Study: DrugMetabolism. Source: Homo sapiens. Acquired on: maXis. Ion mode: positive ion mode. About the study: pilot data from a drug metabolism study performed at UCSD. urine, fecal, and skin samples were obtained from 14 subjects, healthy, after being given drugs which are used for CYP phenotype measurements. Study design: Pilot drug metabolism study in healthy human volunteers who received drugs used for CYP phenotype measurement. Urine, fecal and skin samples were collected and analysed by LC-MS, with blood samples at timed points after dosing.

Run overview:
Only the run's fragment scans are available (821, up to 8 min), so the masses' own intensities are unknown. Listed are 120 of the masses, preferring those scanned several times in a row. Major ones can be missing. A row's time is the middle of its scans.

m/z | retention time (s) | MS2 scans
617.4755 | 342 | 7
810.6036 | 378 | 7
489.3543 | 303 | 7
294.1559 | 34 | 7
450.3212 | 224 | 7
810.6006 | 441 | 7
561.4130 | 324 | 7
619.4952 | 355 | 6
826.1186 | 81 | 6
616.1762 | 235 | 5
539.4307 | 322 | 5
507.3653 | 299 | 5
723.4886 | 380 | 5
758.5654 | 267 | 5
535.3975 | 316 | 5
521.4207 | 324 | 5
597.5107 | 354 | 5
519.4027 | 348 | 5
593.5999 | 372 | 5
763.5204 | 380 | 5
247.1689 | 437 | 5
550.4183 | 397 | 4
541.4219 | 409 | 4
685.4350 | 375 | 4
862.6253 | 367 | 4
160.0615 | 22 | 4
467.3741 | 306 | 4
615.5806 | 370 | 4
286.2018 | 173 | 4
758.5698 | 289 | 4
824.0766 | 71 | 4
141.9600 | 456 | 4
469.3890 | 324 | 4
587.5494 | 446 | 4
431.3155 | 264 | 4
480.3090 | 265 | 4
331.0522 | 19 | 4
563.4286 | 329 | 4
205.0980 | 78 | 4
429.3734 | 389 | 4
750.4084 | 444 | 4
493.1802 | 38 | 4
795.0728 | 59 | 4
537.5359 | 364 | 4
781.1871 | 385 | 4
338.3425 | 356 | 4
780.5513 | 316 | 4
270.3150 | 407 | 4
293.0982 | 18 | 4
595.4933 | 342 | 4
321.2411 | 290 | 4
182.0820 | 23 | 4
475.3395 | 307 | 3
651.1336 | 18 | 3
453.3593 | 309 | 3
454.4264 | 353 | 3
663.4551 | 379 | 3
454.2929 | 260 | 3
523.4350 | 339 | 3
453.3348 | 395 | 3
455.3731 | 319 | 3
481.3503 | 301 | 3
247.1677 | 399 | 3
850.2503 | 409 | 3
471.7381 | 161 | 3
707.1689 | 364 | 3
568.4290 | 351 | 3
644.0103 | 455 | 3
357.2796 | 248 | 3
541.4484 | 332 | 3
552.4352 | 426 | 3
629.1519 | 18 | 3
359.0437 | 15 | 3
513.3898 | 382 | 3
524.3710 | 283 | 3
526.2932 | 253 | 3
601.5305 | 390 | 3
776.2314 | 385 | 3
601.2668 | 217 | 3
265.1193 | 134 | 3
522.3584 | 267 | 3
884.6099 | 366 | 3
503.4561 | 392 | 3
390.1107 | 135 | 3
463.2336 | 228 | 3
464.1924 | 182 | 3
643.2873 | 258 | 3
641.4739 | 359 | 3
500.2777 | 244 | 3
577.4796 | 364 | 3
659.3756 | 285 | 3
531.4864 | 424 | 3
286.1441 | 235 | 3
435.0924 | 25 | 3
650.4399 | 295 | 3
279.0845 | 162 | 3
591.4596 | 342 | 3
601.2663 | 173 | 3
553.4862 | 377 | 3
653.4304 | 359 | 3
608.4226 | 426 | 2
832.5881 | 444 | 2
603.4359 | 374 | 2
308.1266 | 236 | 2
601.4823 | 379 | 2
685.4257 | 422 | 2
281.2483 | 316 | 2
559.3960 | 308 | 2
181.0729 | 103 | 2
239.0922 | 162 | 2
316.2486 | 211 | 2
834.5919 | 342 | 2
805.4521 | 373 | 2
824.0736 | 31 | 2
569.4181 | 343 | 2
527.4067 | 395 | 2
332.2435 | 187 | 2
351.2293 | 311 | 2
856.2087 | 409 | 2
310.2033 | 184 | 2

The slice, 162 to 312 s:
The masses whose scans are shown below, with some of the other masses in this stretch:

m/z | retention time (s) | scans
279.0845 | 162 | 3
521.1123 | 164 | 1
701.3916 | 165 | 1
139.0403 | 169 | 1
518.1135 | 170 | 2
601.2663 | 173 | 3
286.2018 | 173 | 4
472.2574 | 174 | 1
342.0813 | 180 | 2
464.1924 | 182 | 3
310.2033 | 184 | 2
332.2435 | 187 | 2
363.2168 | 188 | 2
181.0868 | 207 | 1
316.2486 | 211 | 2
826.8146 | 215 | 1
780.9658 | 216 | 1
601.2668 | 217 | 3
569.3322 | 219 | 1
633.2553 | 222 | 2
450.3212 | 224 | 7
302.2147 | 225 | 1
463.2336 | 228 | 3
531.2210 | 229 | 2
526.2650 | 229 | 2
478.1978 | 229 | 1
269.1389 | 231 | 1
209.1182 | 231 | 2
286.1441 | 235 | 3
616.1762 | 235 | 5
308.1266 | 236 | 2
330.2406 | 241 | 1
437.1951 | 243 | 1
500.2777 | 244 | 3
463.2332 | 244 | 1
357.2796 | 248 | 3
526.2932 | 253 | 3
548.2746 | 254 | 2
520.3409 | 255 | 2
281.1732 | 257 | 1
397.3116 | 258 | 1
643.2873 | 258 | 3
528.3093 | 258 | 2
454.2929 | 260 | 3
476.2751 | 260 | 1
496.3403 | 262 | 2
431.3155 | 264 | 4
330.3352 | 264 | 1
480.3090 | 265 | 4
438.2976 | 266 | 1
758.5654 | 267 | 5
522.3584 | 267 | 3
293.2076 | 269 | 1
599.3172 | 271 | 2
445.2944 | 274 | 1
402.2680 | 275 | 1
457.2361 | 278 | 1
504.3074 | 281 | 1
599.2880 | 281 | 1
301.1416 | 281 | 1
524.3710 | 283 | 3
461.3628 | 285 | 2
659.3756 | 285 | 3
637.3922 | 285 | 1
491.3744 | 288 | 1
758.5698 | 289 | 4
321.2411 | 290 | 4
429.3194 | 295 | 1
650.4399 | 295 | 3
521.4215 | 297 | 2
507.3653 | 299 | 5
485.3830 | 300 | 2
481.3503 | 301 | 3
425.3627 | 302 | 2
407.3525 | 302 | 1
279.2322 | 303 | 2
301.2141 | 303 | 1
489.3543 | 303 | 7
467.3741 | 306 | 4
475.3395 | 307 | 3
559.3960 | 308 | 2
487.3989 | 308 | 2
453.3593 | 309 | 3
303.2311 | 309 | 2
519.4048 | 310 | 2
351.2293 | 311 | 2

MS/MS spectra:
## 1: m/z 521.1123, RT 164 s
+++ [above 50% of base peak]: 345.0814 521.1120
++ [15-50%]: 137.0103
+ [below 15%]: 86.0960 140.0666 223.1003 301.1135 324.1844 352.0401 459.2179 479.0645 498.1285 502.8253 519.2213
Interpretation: Precursor loses C6H8O6 to 345.0814. Small ions: 86.0960 C5H12N+. No formula scored well. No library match.

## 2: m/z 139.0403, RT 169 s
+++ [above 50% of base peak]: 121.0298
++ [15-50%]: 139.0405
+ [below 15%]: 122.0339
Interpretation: Tentatively Salicylic acid, O=C(O)c1ccccc1O (C7H6O3, [M+H]+).
Ranked candidates for C7H6O3 [M+H]+:
Salicylic acid, O=C(O)c1ccccc1O, p=52%
4-Hydroxybenzoic acid, O=C(O)c1ccc(O)cc1, p=9%
none of these, p=39%
Peak formulas, by exact mass:
139.0405: C7H7O3+ precursor
121.0298: C7H5O2+ (H2O lost)

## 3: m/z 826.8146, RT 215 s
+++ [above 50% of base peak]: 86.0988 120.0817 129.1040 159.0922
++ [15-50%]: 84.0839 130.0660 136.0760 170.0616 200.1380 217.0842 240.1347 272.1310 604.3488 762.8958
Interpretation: Small ions: 159.0922 C10H11N2+, 130.0660 C9H8N+, 129.1040 C6H13N2O+, 120.0817 C8H10N+. No formula scored well. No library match.

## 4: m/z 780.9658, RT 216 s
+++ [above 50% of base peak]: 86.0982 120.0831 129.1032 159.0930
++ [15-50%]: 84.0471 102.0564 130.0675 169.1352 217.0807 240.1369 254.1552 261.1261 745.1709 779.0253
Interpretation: Small ions: 169.1352 C9H17N2O+, 102.0564 C4H8NO2+. No formula scored well. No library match.

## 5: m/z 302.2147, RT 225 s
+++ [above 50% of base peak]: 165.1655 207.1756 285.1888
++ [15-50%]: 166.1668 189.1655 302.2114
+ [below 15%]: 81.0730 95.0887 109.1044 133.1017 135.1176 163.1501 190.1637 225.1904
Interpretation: Composition C16H32NO2S+; not identified further.
Peak formulas, by exact mass:
285.1888: C16H29O2S+ (NH3 lost)
207.1756: C14H23O+
190.1637: C10H24NS+ (C6H8O2 lost)
189.1655: C14H21+
165.1655: C12H21+ (C4H11NO2S lost)
163.1501: C12H19+
135.1176: C10H15+
133.1017: C10H13+

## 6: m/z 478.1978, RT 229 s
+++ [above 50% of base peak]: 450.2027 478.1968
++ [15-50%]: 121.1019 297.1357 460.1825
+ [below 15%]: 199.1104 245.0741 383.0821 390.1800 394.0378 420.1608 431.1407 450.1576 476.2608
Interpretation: Ion formula probably C26H28N3O6+.
Peak formulas, by exact mass:
478.1968: C26H28N3O6+ precursor
450.2027: C25H28N3O5+ (CO lost)
431.1407: C25H21NO6+•
420.1608: C23H22N3O5+ (C3H6O lost)
297.1357: C15H21O6+ (C11H7N3 lost)
245.0741: C16H9N2O+
199.1104: C12H13N3+•
121.1019: C9H13+

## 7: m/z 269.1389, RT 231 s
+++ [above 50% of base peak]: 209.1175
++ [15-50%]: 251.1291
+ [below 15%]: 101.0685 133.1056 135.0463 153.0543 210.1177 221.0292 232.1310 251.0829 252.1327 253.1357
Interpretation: Composition C14H21O5+; not identified further. This ion alone may not settle the call.
Peak formulas, by exact mass:
251.1291: C14H19O4+ (H2O lost)
209.1175: C12H17O3+ (C2H4O2 lost)

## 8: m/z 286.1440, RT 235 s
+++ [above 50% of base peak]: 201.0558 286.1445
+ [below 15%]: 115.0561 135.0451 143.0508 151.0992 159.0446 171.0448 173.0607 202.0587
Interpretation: Putatively Piperine (C17H19NO3, [M+H]+): O=C(C=CC=Cc1ccc2c(c1)OCO2)N1CCCCC1. Class: Alkaloids and derivatives.
Peak formulas, by exact mass:
286.1445: C17H20NO3+ precursor
201.0558: C12H9O3+ from *C(=O)C=CC=Cc1ccc2c(c1)OCO2
173.0607: C11H9O2+ from *C=CC=Cc1ccc2c(c1)OCO2
171.0448: C11H7O2+ (C6H13NO lost)
159.0446: C10H7O2+ (C7H13NO lost)
143.0508: C10H7O+ (C7H13NO2 lost)
135.0451: C8H7O2+ (C9H13NO lost)

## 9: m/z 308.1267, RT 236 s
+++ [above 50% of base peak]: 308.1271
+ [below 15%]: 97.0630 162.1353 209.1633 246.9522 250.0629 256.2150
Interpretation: Elutes with scan 8, and together they fit one molecule, C17H19NO3, as [M+H]+ there and [M+Na]+ here. The ion is then C17H19NNaO3+.

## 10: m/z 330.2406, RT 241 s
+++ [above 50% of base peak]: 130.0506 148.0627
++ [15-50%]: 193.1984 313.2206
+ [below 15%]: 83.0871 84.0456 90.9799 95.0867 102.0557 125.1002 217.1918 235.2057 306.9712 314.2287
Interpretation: Ion formula probably C16H32N3O4+.

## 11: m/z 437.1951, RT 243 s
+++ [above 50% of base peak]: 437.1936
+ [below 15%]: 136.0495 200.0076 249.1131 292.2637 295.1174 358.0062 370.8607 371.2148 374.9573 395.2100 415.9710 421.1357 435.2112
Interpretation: Ion formula probably C24H30NaO6+. This ion alone may not settle the call.

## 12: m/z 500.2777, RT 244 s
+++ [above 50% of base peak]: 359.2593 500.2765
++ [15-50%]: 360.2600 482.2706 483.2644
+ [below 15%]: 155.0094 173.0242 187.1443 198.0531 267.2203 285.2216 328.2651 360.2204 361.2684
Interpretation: lysophosphatidylethanolamine; LPE 20:5; C25H42NO7P; [M+H]+.
Peak formulas, by exact mass:
500.2765: C25H43NO7P+ precursor
482.2706: C25H41NO6P+ (H2O lost)
360.2204: C21H30NO4+
359.2593: C23H35O3+ (C2H8NO4P lost)
328.2651: C22H34NO+ (C3H9O6P lost)
285.2216: C20H29O+
198.0531: C5H13NO5P+

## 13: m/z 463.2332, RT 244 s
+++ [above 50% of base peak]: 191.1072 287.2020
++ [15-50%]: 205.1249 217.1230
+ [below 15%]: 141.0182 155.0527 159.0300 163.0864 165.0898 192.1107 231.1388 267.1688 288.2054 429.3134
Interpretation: Ion formula probably C25H35O8+.
Peak formulas, by exact mass:
287.2020: C19H27O2+ (C6H8O6 lost)
231.1388: C15H19O2+
217.1230: C14H17O2+
205.1249: C13H17O2+
191.1072: C12H15O2+
159.0300: C6H7O5+
141.0182: C6H5O4+

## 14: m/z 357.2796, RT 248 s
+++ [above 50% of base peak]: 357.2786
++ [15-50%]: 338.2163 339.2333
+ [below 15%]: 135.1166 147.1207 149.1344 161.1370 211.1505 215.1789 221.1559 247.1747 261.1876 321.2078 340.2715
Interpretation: Ion formula probably C24H37O2+.

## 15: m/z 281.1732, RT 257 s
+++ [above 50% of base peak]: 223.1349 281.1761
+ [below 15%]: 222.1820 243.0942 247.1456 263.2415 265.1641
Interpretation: Ion formula probably C14H26NaO4+.

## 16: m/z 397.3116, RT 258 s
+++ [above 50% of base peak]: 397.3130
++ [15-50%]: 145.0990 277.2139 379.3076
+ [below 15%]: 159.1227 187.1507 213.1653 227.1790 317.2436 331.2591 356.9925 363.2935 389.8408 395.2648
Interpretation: Ion formula probably C27H41O2+.

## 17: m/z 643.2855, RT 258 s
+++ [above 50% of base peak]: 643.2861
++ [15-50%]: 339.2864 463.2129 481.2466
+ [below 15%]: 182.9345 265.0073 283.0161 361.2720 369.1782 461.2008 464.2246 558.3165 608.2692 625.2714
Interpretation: No formula scored well. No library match.

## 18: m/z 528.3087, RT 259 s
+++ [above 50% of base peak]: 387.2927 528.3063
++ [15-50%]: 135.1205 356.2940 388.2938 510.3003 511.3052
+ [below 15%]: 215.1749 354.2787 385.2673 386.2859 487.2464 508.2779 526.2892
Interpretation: Level 3: LPE 22:5 | C27H46NO7P | [M+H]+.
Peak formulas, by exact mass:
528.3063: C27H47NO7P+ precursor
510.3003: C27H45NO6P+ (H2O lost)
387.2927: C25H39O3+ (C2H8NO4P lost)
386.2859: C21H41NO3P+ (C6H6O4 lost)
354.2787: C17H41NO4P+ (C10H6O3 lost)

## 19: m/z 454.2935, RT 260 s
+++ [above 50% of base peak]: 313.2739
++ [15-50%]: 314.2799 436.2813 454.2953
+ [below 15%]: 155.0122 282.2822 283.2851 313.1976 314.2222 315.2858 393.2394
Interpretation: Lipid: LPE 16:0 (C21H44NO7P, [M+H]+).
Peak formulas, by exact mass:
454.2953: C21H45NO7P+ precursor
313.2739: C19H37O3+ (C2H8NO4P lost)
282.2822: C18H36NO+ (C3H9O6P lost)

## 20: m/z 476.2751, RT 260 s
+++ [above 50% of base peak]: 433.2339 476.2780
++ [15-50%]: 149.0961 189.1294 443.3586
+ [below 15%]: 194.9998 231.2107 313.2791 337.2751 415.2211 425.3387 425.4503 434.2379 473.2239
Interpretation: Comes out with scan 19, and together they fit one molecule, C21H44NO7P, as [M+H]+ there and [M+Na]+ here. Likely the lipid LPE 16:0 (C21H44NO7P, [M+Na]+).
Peak formulas, by exact mass:
476.2780: C21H44NNaO7P+ precursor
433.2339: C19H39NaO7P+ (C2H5N lost)
337.2751: C19H38NaO3+ (C2H6NO4P lost)
189.1294: C13H17O+
149.0961: C10H13O+

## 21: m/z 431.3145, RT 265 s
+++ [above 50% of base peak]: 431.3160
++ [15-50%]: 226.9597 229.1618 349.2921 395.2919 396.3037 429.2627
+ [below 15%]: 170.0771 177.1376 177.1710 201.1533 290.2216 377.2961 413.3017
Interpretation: Composition C27H43O4+; not identified further. A better scan would help confirm this.

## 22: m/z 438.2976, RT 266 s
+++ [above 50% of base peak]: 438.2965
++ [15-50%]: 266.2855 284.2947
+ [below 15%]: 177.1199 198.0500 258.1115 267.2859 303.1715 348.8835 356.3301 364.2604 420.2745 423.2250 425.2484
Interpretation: No formula scored well. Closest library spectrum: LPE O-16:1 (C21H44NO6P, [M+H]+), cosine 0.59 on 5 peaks; too weak to name it.

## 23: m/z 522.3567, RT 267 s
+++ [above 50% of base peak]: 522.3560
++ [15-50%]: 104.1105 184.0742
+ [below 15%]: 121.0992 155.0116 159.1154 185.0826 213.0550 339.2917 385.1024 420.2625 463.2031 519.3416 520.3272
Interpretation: Composition C26H53NO7P+; not identified further.

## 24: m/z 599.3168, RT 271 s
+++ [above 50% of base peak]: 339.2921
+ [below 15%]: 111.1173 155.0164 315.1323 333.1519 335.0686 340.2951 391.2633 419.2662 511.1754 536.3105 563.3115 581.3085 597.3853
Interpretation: A weak lead: LPI 18:1, C27H51O12P, [M+H]+. A better scan would help confirm this.
Peak formulas, by exact mass:
581.3085: C27H50O11P+ (H2O lost)
419.2662: C21H39O8+ (C6H13O4P lost)
391.2633: C20H40O5P+
339.2921: C21H39O3+
111.1173: C8H15+

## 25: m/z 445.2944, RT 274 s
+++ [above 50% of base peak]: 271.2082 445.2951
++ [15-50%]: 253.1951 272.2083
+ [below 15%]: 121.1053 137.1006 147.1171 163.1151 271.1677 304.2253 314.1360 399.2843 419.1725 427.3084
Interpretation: Ion formula probably C27H41O5+. Class: Steroids and steroid derivatives.
Ranked candidates for C27H40O5 [M+H]+:
CC12CCC3C(CC=C4CC(OC(=O)CCCCCCC(=O)O)CCC43C)C1CCC2=O, p=39%
none of these, p=61%
Peak formulas, by exact mass:
445.2951: C27H41O5+ precursor
271.2082: C19H27O+ (C8H14O4 lost)
253.1951: C19H25+ (C8H16O5 lost)
147.1171: C11H15+

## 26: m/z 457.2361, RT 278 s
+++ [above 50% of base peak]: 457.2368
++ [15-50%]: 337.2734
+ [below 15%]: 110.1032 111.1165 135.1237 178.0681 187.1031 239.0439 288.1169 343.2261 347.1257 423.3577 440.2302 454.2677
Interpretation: Small ions: 111.1165 C8H15+. No formula scored well. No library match.

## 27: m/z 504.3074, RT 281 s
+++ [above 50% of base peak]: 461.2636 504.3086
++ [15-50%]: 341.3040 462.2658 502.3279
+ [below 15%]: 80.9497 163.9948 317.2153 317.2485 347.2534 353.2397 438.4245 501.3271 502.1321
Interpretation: A weak lead: LPE 18:0, C23H48NO7P, [M+Na]+.
Peak formulas, by exact mass:
504.3086: C23H48NNaO7P+ precursor
461.2636: C21H43NaO7P+ (C2H5N lost)

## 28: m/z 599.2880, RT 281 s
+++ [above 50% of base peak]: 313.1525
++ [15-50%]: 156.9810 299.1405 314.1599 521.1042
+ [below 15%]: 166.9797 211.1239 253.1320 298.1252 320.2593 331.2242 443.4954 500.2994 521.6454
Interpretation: Likely formula C34H38N4O6 ([M+H]+, ion C34H39N4O6+). Class: Tetrapyrroles and derivatives. A better scan would help confirm this.
Ranked candidates for C34H38N4O6 [M+H]+:
C=CC1=C(C)C(=Cc2[nH]c(Cc3[nH]c(C=C4NC(=O)C(C)=C4C=C)c(C)c3CCC(=O)O)c(CCC(=O)OC)c2C)NC1=O, p=17%
C=CC1=C(C)C(=Cc2[nH]c(Cc3[nH]c(C=C4NC(=O)C(C)=C4C=C)c(C)c3CCC(=O)OC)c(CCC(=O)O)c2C)NC1=O, p=6%
C=CC1=C(C)C(=O)NC1=Cc1[nH]c(Cc2[nH]c(C=C3NC(=O)C(C)=C3C=C)c(C)c2CCC(=O)OC)c(CCC(=O)O)c1C, p=5%
COc1cc(-c2ccc(N(C)CCN(C)c3ccc(-c4cc(OC)c(C(C)=O)c(OC)c4)nc3)cn2)cc(OC)c1C(C)=O, p=5%
C=CC1=C(C)C(=Cc2[nH]c(Cc3[nH]c(C=C4NC(=O)C(C=C)=C4C)c(C)c3CCC(=O)OC)c(CCC(=O)O)c2C)NC1=O, p=4%
none of these, p=63%
Peak formulas, by exact mass:
313.1525: C13H21N4O5+
299.1405: C17H19N2O3+
298.1252: C21H16NO+
253.1320: C11H17N4O3+
211.1239: C14H15N2+

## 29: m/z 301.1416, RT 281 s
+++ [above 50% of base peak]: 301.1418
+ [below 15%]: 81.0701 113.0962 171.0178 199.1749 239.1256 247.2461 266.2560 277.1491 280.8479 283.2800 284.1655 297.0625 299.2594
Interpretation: Ion formula probably C16H22NaO4+. A better scan would help confirm this.

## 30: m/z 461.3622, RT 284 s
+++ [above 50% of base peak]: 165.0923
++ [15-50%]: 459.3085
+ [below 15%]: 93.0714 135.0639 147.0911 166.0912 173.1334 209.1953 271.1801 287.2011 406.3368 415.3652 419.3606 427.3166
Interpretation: Ion formula probably C29H49O4+. Class: Prenol lipids.
Ranked candidates for C29H48O4 [M+H]+:
13'-carboxy-alpha-tocopherol, Cc1c(C)c2c(c(C)c1O)CCC(C)(CCCC(C)CCCC(C)CCCC(C)C(=O)O)O2, p=39%
none of these, p=61%
Peak formulas, by exact mass:
287.2011: C19H27O2+ (C10H22O2 lost)
173.1334: C13H17+
165.0923: C10H13O2+
93.0714: C7H9+

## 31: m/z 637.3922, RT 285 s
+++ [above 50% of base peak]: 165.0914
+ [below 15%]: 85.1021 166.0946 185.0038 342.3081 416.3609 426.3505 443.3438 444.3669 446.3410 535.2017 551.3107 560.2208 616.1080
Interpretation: Ion formula probably C35H57O10+. This ion alone may not settle the call.
Peak formulas, by exact mass:
165.0914: C10H13O2+
85.1021: C6H13+

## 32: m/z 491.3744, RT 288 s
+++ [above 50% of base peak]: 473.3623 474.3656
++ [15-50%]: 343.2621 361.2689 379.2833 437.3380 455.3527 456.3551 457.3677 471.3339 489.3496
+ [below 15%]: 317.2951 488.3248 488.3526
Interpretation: Composition C30H51O5+; not identified further.

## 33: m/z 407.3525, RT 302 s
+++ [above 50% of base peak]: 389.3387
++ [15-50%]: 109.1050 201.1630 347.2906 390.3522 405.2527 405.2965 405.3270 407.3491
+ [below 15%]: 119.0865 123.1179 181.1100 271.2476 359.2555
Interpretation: Ion formula probably C26H47O3+.

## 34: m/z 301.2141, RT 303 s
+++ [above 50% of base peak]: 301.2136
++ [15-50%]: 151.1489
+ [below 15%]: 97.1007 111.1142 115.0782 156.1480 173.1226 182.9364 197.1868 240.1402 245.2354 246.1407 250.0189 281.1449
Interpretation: Ion formula probably C18H30NaO2+. This ion alone may not settle the call.

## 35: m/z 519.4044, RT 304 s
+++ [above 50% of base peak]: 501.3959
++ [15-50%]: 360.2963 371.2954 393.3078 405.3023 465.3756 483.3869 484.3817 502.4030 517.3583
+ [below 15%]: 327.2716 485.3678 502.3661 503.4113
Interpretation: Ion formula probably C32H55O5+.
Peak formulas, by exact mass:
502.4030: C32H54O4+•
501.3959: C32H53O4+ (H2O lost)
485.3678: C31H49O4+
483.3869: C32H51O3+ (2 H2O lost)
465.3756: C32H49O2+ (3 H2O lost)
405.3023: C25H41O4+ (C7H14O lost)
371.2954: C25H39O2+ (C7H16O3 lost)
327.2716: C23H35O+ (C9H20O4 lost)

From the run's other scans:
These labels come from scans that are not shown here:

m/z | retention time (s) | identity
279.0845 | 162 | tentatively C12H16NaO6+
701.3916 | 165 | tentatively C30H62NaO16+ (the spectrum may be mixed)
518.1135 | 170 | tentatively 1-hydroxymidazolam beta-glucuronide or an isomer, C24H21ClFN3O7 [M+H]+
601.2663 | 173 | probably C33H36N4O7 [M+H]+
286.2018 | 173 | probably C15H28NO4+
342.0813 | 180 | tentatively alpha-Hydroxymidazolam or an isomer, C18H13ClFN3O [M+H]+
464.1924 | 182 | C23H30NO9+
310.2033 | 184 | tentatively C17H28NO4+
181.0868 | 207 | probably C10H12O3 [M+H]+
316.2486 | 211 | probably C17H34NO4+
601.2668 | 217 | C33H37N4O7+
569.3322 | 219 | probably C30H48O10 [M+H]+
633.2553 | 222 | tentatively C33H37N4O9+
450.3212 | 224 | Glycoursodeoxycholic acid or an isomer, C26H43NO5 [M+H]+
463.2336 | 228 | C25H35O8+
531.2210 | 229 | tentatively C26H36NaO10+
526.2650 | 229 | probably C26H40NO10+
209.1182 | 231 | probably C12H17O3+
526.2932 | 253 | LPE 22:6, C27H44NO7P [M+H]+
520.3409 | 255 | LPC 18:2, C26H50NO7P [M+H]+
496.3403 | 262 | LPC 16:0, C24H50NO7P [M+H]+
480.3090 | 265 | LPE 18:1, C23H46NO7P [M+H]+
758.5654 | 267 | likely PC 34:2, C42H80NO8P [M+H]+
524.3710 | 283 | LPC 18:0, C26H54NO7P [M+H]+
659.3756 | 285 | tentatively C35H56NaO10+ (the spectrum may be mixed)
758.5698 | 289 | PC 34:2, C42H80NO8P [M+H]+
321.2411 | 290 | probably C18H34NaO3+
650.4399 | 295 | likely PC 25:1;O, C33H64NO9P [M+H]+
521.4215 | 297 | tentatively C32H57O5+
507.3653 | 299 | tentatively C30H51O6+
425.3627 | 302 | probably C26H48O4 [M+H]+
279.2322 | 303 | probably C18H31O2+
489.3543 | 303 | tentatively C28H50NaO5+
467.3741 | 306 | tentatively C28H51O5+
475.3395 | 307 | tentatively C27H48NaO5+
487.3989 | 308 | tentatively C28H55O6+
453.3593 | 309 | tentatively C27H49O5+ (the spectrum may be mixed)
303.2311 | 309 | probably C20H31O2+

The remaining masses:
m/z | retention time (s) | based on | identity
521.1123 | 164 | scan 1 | not assigned
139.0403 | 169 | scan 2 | tentatively Salicylic acid, C7H6O3 [M+H]+
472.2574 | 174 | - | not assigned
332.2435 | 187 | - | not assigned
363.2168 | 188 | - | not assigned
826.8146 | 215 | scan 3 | not assigned
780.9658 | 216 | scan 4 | not assigned
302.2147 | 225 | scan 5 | C16H32NO2S+
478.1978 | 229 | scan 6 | tentatively C26H28N3O6+
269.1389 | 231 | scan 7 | probably C14H21O5+
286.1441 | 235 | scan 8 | putatively Piperine, C17H19NO3 [M+H]+
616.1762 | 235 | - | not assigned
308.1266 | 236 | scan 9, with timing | probably [M+Na]+ of the molecule that gives 286.1441 (putatively Piperine)
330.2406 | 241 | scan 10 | tentatively C16H32N3O4+
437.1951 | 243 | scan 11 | tentatively C24H30NaO6+
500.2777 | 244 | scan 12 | LPE 20:5, C25H42NO7P [M+H]+
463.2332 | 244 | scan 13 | tentatively C25H35O8+
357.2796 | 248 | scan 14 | tentatively C24H37O2+
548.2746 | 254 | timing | probably [M+Na]+ of the molecule that gives 526.2932 (LPE 22:6)
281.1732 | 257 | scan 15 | tentatively C14H26NaO4+
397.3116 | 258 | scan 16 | tentatively C27H41O2+
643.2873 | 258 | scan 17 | not assigned
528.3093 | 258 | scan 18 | LPE 22:5, C27H46NO7P [M+H]+
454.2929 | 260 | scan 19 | LPE 16:0, C21H44NO7P [M+H]+
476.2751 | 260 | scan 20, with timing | probably [M+Na]+ of the molecule that gives 454.2929 (LPE 16:0)
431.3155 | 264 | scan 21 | probably C27H43O4+
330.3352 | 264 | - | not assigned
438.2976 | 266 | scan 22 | not assigned
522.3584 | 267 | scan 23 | probably C26H53NO7P+
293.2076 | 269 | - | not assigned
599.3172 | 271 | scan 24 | tentatively LPI 18:1, C27H51O12P [M+H]+
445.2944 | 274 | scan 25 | tentatively C27H41O5+
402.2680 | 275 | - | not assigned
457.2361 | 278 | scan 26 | not assigned
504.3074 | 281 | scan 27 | tentatively LPE 18:0, C23H48NO7P [M+Na]+
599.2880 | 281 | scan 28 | probably C34H38N4O6 [M+H]+
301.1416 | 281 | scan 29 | tentatively C16H22NaO4+
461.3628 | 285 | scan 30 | tentatively C29H49O4+
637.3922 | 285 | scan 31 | tentatively C35H57O10+
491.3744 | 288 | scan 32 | probably C30H51O5+
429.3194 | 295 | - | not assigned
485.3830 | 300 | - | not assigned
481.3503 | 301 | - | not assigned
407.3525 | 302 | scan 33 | tentatively C26H47O3+
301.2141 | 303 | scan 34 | tentatively C18H30NaO2+
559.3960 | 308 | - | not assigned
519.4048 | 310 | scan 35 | tentatively C32H55O5+
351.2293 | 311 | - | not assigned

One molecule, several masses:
- At 235 s, 2 masses probably come from one molecule, putatively Piperine (C17H19NO3): 286.1441 [M+H]+ and 308.1266 [M+Na]+.
- At 253 s, 2 masses probably come from one molecule, LPE 22:6 (C27H44NO7P): 526.2932 [M+H]+ and 548.2746 [M+Na]+.
- At 260 s, 2 masses probably come from one molecule, LPE 16:0 (C21H44NO7P): 454.2929 [M+H]+ and 476.2751 [M+Na]+.